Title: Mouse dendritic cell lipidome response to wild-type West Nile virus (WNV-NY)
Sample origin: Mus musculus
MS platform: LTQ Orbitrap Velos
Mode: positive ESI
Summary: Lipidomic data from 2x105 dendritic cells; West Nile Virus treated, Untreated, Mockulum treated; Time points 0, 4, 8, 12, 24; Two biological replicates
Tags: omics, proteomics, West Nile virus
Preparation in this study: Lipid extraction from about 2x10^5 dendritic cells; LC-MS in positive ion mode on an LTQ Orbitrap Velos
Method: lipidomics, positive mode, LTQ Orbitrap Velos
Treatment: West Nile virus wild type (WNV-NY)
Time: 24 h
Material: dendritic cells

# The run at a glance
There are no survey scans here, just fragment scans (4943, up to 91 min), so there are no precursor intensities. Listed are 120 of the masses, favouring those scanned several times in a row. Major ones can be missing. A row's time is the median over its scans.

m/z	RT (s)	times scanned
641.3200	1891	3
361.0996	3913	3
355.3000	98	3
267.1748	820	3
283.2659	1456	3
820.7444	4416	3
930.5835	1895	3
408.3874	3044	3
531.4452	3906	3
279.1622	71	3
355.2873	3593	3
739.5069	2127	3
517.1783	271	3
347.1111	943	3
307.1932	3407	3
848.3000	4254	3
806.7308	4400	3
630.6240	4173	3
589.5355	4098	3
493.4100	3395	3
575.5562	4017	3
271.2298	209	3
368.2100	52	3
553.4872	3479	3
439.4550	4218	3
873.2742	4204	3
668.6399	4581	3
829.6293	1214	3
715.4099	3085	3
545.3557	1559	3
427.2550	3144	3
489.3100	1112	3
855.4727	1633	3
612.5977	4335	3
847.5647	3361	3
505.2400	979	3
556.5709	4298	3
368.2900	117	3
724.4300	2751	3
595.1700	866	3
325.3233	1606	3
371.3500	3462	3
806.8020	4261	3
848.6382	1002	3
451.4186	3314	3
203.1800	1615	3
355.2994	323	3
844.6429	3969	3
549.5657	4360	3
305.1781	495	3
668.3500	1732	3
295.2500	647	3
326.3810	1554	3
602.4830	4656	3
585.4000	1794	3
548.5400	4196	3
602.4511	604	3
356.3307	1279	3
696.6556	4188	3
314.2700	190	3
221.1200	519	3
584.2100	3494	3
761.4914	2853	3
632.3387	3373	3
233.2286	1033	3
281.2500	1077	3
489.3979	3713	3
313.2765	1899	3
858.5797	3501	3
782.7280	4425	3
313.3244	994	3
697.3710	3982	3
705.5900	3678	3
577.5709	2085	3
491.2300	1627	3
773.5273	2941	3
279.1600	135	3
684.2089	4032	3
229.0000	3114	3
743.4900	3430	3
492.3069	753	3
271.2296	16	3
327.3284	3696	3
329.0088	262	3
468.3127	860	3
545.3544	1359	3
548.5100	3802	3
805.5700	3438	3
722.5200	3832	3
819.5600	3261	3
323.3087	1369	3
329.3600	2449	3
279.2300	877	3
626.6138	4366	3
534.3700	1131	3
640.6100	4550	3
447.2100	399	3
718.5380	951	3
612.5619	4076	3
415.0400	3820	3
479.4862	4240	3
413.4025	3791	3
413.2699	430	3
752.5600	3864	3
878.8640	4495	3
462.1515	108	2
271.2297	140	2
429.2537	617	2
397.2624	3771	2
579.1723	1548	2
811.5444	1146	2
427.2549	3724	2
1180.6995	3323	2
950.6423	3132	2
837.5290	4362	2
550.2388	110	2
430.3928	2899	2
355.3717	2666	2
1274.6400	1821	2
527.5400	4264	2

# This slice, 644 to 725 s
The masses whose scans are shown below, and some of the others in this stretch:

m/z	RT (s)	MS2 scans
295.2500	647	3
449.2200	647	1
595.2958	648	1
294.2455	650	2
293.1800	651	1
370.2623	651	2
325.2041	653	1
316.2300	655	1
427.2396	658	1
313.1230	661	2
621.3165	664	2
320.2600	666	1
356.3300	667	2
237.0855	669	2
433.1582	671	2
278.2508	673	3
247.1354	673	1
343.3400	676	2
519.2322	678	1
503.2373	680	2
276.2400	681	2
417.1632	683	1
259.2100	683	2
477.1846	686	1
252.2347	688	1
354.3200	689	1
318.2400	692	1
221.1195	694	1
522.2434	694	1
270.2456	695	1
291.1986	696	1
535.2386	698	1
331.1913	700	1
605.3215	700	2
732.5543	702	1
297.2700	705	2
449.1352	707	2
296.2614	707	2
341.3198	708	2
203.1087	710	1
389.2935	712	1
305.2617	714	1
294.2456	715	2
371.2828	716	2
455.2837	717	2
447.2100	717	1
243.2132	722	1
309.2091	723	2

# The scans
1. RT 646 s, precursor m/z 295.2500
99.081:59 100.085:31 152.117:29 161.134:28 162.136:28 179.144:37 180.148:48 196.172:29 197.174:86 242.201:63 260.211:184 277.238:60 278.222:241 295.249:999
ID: Neutral losses: NH3 to 278.222, H2O + NH3 to 260.211.

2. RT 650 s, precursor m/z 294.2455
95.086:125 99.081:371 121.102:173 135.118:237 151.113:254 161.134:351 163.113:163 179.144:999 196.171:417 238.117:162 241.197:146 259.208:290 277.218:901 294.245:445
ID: Ion formula C18H32NO2+; adduct and structure open. Confidence 0.99.
Peaks: m/z 95.086 C7H11+; m/z 99.081 C6H11O+; m/z 121.102 C9H13+; m/z 135.118 C10H15+; m/z 151.113 C10H15O+; m/z 161.134 C12H17+; m/z 163.113 C11H15O+; m/z 179.144 C12H19O+; m/z 196.171 C12H22NO+ (loss of C6H10O); m/z 241.197 C18H25+ (loss of 2 H2O + NH3); m/z 259.208 C18H27O+ (loss of H2O + NH3); m/z 277.218 C18H29O2+ (loss of NH3); m/z 294.245 precursor

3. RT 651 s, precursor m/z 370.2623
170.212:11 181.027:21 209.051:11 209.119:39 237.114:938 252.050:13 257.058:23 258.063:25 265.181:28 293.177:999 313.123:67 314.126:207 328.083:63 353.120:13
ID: Candidate ion formulas, none certain: C20H36NO5+, score 0.09.

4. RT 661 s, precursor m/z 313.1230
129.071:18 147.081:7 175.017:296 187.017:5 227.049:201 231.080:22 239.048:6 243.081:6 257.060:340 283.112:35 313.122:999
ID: Neutral losses: CH2O to 283.112, C4H8 to 257.060. Candidate ion formulas, none certain: C15H22O5P+, score 0.77; C20H18NaO2+, score 0.10. If right, neutral C15H21O5P, [M+H]+. Under C15H22O5P+: fragment formulas: 283.112 C14H20O4P+, 257.060 C11H14O5P+, 231.080 C10H16O4P+, 227.049 C10H12O4P+, 175.017 C6H8O4P+, 129.071 C10H9+.

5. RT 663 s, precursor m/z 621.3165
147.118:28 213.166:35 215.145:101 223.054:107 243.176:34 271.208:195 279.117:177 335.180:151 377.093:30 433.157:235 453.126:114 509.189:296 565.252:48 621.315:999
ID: Ion C33H51O7P2+, likely [M+H]+ of C33H50O7P2; structure open. Confidence 0.96. Class: Benzene and substituted derivatives.
Peaks: m/z 147.118 C11H15+; m/z 213.166 C16H21+; m/z 215.145 C15H19O+; m/z 223.054 C11H12O3P+; m/z 243.176 C17H23O+; m/z 271.208 C19H27O+; m/z 279.117 C15H20O3P+; m/z 335.180 C19H28O3P+; m/z 377.093 C15H23O7P2+; m/z 433.157 C19H31O7P2+; m/z 453.126 C21H27O7P2+; m/z 509.189 C25H35O7P2+; m/z 565.252 C29H43O7P2+ (loss of C4H8); m/z 621.315 precursor

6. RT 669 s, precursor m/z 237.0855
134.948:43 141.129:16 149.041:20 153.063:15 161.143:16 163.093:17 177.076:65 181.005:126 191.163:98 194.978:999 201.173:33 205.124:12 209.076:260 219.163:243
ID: Reads as calcium adduct ion (CaC8H21O3S+). A better scan would help confirm this. Confidence 0.91.

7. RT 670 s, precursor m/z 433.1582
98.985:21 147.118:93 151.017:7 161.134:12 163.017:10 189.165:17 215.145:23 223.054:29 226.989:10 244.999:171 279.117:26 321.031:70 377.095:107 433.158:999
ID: Neutral losses: C4H8 to 377.095. Low-mass fragments fit 161.134 C12H17+, 147.118 C11H15+. Candidate ion formulas, none certain: C19H31O7P2+, score 0.34; C24H27NaO4P+, score 0.08.

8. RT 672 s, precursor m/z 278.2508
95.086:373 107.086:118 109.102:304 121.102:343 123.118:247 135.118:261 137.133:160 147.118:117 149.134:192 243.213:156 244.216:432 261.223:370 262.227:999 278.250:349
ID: Ion formula C18H32NO+; adduct and structure open. A better scan would help confirm this. Confidence 0.96.
Peaks: m/z 95.086 C7H11+; m/z 107.086 C8H11+; m/z 109.102 C8H13+; m/z 121.102 C9H13+; m/z 123.118 C9H15+; m/z 135.118 C10H15+; m/z 137.133 C10H17+; m/z 147.118 C11H15+; m/z 149.134 C11H17+; m/z 243.213 C18H27+ (loss of H2O + NH3); m/z 261.223 C18H29O+ (loss of NH3); m/z 278.250 precursor

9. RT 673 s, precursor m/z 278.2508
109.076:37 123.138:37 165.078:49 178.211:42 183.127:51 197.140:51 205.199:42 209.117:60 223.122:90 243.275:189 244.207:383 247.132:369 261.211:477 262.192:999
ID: Ion formula C18H32NO+; adduct and structure open. A better scan would help confirm this. Some main peaks are unassigned, so the spectrum may be mixed.

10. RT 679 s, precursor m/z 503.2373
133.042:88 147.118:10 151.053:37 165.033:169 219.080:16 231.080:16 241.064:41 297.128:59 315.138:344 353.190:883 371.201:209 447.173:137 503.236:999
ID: Neutral losses: C4H8 to 447.173. Candidate ion formulas, none certain: C24H41O7P2+, score 0.76. If right, neutral C24H40O7P2, [M+H]+. Under C24H41O7P2+: fragments: 447.173 C20H33O7P2+, 353.190 C19H30O4P+, 297.128 C15H22O4P+, 241.064 C11H14O4P+, 165.033 C5H10O4P+, 151.053 C5H12O3P+.

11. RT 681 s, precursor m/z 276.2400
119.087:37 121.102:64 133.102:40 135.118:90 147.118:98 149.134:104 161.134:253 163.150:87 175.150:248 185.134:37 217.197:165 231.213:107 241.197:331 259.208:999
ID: Unassigned.

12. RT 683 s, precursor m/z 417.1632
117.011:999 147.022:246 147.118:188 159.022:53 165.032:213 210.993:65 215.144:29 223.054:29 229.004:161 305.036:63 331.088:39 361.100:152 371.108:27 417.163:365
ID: [M+H]+ of C19H30O6P2; a weak lead is CC(C)(C)c1ccc(OP2OCC3(COP(O)OC3)CO2)c(C(C)(C)C)c1 or something close to it. Confidence 0.52.
Peaks: m/z 147.022 C5H8O3P+; m/z 147.118 C11H15+; m/z 159.022 C6H8O3P+; m/z 210.993 C5H9O5P2+; m/z 229.004 C5H11O6P2+; m/z 305.036 C11H15O6P2+; m/z 361.100 C15H23O6P2+ (loss of C4H8); m/z 417.163 precursor
Possible structures for C19H30O6P2 [M+H]+ (probability): CC(C)(C)c1ccc(OP2OCC3(COP(O)OC3)CO2)c(C(C)(C)C)c1 (0.35); CC(C)(C)c1cccc(C(C)(C)C)c1OP1OCC2(COP(O)OC2)CO1 (in silico) (0.03); none of these (0.62)

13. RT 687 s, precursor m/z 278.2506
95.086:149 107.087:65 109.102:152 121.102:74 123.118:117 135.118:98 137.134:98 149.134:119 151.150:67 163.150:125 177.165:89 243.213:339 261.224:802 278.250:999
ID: Ion formula C18H32NO+; adduct and structure open. Confidence 0.98.
Peaks: m/z 95.086 C7H11+; m/z 107.087 C8H11+; m/z 109.102 C8H13+; m/z 121.102 C9H13+; m/z 123.118 C9H15+; m/z 135.118 C10H15+; m/z 137.134 C10H17+; m/z 149.134 C11H17+; m/z 151.150 C11H19+; m/z 163.150 C12H19+; m/z 177.165 C13H21+; m/z 243.213 C18H27+ (loss of H2O + NH3); m/z 261.224 C18H29O+ (loss of NH3); m/z 278.250 precursor

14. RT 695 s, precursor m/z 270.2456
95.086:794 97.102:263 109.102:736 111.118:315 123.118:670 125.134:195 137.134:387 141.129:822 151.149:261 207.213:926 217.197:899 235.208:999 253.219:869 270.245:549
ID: Ion formula C16H32NO2+; adduct and structure open. Confidence 0.99.
Peaks: m/z 95.086 C7H11+; m/z 97.102 C7H13+; m/z 109.102 C8H13+; m/z 111.118 C8H15+; m/z 123.118 C9H15+; m/z 125.134 C9H17+; m/z 137.134 C10H17+; m/z 141.129 C9H17O+; m/z 151.149 C11H19+; m/z 207.213 C15H27+ (loss of CH5NO2); m/z 217.197 C16H25+ (loss of 2 H2O + NH3); m/z 235.208 C16H27O+ (loss of H2O + NH3); m/z 253.219 C16H29O2+ (loss of NH3); m/z 270.245 precursor

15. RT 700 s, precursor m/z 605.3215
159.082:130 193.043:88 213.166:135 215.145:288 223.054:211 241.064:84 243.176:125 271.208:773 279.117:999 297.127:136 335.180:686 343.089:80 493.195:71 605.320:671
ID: [M+H]+, C33H50O6P2, CC(C)(C)c1ccc(OP2OCC3(CO2)COP(Oc2ccc(C(C)(C)C)cc2C(C)(C)C)OC3)c(C(C)(C)C)c1, Bis (2,4-di-tert-butylphenyl) pentaerythritol diphosphite [level 2].
Peaks: m/z 159.082 C11H11O+; m/z 213.166 C16H21+; m/z 215.145 C15H19O+; m/z 223.054 C11H12O3P+; m/z 243.176 C17H23O+; m/z 271.208 C19H27O+; m/z 279.117 C15H20O3P+; m/z 335.180 C19H28O3P+; m/z 605.320 precursor

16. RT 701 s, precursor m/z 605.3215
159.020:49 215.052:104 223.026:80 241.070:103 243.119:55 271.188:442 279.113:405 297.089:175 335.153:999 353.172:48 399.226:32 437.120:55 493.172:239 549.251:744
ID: Ion formula C33H51O6P2+; adduct and structure open. A better scan would help confirm this.

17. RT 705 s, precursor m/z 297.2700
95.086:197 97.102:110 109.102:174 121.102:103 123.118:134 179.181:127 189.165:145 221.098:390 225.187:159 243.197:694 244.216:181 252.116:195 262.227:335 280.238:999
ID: Low-mass fragments fit 97.102 C7H13+, 95.086 C7H11+.

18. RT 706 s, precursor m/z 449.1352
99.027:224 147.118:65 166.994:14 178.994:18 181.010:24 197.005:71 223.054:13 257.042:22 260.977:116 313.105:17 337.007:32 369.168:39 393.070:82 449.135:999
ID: Neutral losses: HPO3 to 369.168. Low-mass fragments fit 147.118 C11H15+.

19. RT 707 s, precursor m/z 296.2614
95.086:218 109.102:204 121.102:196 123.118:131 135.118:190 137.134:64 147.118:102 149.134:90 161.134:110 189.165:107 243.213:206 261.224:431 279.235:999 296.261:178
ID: Ion formula C18H34NO2+; adduct and structure open. Confidence 1.00. Class: Fatty Acyls.
Peaks: m/z 95.086 C7H11+; m/z 109.102 C8H13+; m/z 121.102 C9H13+; m/z 123.118 C9H15+; m/z 135.118 C10H15+; m/z 137.134 C10H17+; m/z 147.118 C11H15+; m/z 149.134 C11H17+; m/z 161.134 C12H17+; m/z 243.213 C18H27+ (loss of 2 H2O + NH3); m/z 261.224 C18H29O+ (loss of H2O + NH3); m/z 279.235 C18H31O2+ (loss of NH3); m/z 296.261 precursor

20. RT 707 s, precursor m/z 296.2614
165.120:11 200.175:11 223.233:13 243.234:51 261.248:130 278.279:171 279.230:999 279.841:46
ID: Ion formula C18H34NO2+; adduct and structure open. A better scan would help confirm this.

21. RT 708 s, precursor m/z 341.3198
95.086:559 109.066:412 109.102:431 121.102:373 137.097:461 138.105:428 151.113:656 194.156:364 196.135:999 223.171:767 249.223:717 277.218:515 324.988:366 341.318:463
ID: Low-mass fragments fit 137.097 C9H13O+, 121.102 C9H13+, 109.102 C8H13+, 109.066 C7H9O+, 95.086 C7H11+. Candidate ion formulas, none certain: C20H41N2O2+, score 0.14.

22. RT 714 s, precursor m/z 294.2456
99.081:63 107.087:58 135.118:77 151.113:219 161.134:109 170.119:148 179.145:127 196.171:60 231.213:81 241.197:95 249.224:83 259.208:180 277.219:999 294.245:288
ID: Ion formula C18H32NO2+; adduct and structure open. Confidence 1.00.
Peaks: m/z 99.081 C6H11O+; m/z 107.087 C8H11+; m/z 135.118 C10H15+; m/z 151.113 C10H15O+; m/z 161.134 C12H17+; m/z 170.119 C9H16NO2+; m/z 179.145 C12H19O+; m/z 196.171 C12H22NO+ (loss of C6H10O); m/z 231.213 C17H27+ (loss of CH5NO2); m/z 241.197 C18H25+ (loss of 2 H2O + NH3); m/z 249.224 C17H29O+ (loss of CH3NO); m/z 259.208 C18H27O+ (loss of H2O + NH3); m/z 277.219 C18H29O2+ (loss of NH3); m/z 294.245 precursor

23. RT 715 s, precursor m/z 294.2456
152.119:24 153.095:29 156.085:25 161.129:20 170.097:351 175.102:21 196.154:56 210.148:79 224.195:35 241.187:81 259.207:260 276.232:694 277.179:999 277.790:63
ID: Ion formula C18H32NO2+; adduct and structure open. Some main peaks are unassigned, so the spectrum may be mixed.

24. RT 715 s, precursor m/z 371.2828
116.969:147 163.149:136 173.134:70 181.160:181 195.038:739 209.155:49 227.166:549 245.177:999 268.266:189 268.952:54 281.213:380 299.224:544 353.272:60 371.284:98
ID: Low-mass fragments fit 163.149 C12H19+.

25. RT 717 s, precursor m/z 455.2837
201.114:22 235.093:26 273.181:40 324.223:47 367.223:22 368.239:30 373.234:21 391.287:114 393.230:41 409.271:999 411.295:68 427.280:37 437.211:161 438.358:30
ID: Tentative composition C28H39O5+.

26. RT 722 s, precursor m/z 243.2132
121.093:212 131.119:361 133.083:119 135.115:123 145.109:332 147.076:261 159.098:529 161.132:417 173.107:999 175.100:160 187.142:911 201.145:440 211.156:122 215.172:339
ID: No confident match or formula.

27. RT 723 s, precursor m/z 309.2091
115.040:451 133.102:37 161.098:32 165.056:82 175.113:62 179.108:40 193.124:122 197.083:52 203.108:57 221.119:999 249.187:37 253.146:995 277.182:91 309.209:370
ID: Ion formula C18H29O4+; adduct and structure open. Confidence 0.99.
Peaks: m/z 115.040 C5H7O3+; m/z 165.056 C9H9O3+; m/z 175.113 C12H15O+; m/z 193.124 C12H17O2+; m/z 197.083 C10H13O4+; m/z 221.119 C13H17O3+ (loss of C5H12O); m/z 253.146 C14H21O4+ (loss of C4H8); m/z 277.182 C17H25O3+ (loss of CH4O); m/z 309.209 precursor

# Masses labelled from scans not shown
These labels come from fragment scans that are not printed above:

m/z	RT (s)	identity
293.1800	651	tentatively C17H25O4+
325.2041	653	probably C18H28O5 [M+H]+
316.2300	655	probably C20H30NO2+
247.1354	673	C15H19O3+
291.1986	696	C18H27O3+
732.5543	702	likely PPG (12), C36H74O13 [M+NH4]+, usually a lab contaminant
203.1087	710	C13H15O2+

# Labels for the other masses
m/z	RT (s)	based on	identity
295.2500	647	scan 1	not assigned
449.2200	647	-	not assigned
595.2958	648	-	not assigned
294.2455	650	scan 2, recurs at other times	C18H32NO2+ (perhaps background, or a peak's tail)
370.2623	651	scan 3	not assigned
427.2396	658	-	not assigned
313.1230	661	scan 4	not assigned
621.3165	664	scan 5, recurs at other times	probably C33H50O7P2 [M+H]+ (perhaps background, or a peak's tail)
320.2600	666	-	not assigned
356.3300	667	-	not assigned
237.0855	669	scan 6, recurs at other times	probably a calcium adduct ion (perhaps background, or a peak's tail)
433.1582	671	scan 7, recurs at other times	not assigned (perhaps background, or a peak's tail)
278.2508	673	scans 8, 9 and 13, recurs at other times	probably C18H32NO+ (perhaps background, or a peak's tail)
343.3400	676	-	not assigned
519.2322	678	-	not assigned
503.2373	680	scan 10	not assigned
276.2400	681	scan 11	not assigned
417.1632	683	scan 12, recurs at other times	tentatively CC(C)(C)c1ccc(OP2OCC3(COP(O)OC3)CO2)c(C(C)(C)C)c1 or an isomer, C19H30O6P2 [M+H]+, usually a lab contaminant (perhaps background, or a peak's tail)
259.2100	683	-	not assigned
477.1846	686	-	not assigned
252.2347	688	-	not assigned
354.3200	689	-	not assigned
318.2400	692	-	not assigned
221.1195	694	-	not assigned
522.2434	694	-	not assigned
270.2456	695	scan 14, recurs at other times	C16H32NO2+ (perhaps background, or a peak's tail)
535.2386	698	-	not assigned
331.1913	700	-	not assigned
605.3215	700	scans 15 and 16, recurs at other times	putatively Bis (2,4-di-tert-butylphenyl) pentaerythritol diphosphite, C33H50O6P2 [M+H]+, usually a lab contaminant (perhaps background, or a peak's tail)
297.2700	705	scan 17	not assigned
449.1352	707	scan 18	not assigned
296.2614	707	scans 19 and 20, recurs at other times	C18H34NO2+ (perhaps background, or a peak's tail)
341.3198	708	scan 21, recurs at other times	not assigned (perhaps background, or a peak's tail)
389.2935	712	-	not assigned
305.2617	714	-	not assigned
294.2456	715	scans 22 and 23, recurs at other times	C18H32NO2+ (perhaps background, or a peak's tail)
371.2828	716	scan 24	not assigned
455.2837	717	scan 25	tentatively C28H39O5+
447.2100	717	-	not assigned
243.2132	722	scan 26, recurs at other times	not assigned (perhaps background, or a peak's tail)
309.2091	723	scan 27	C18H29O4+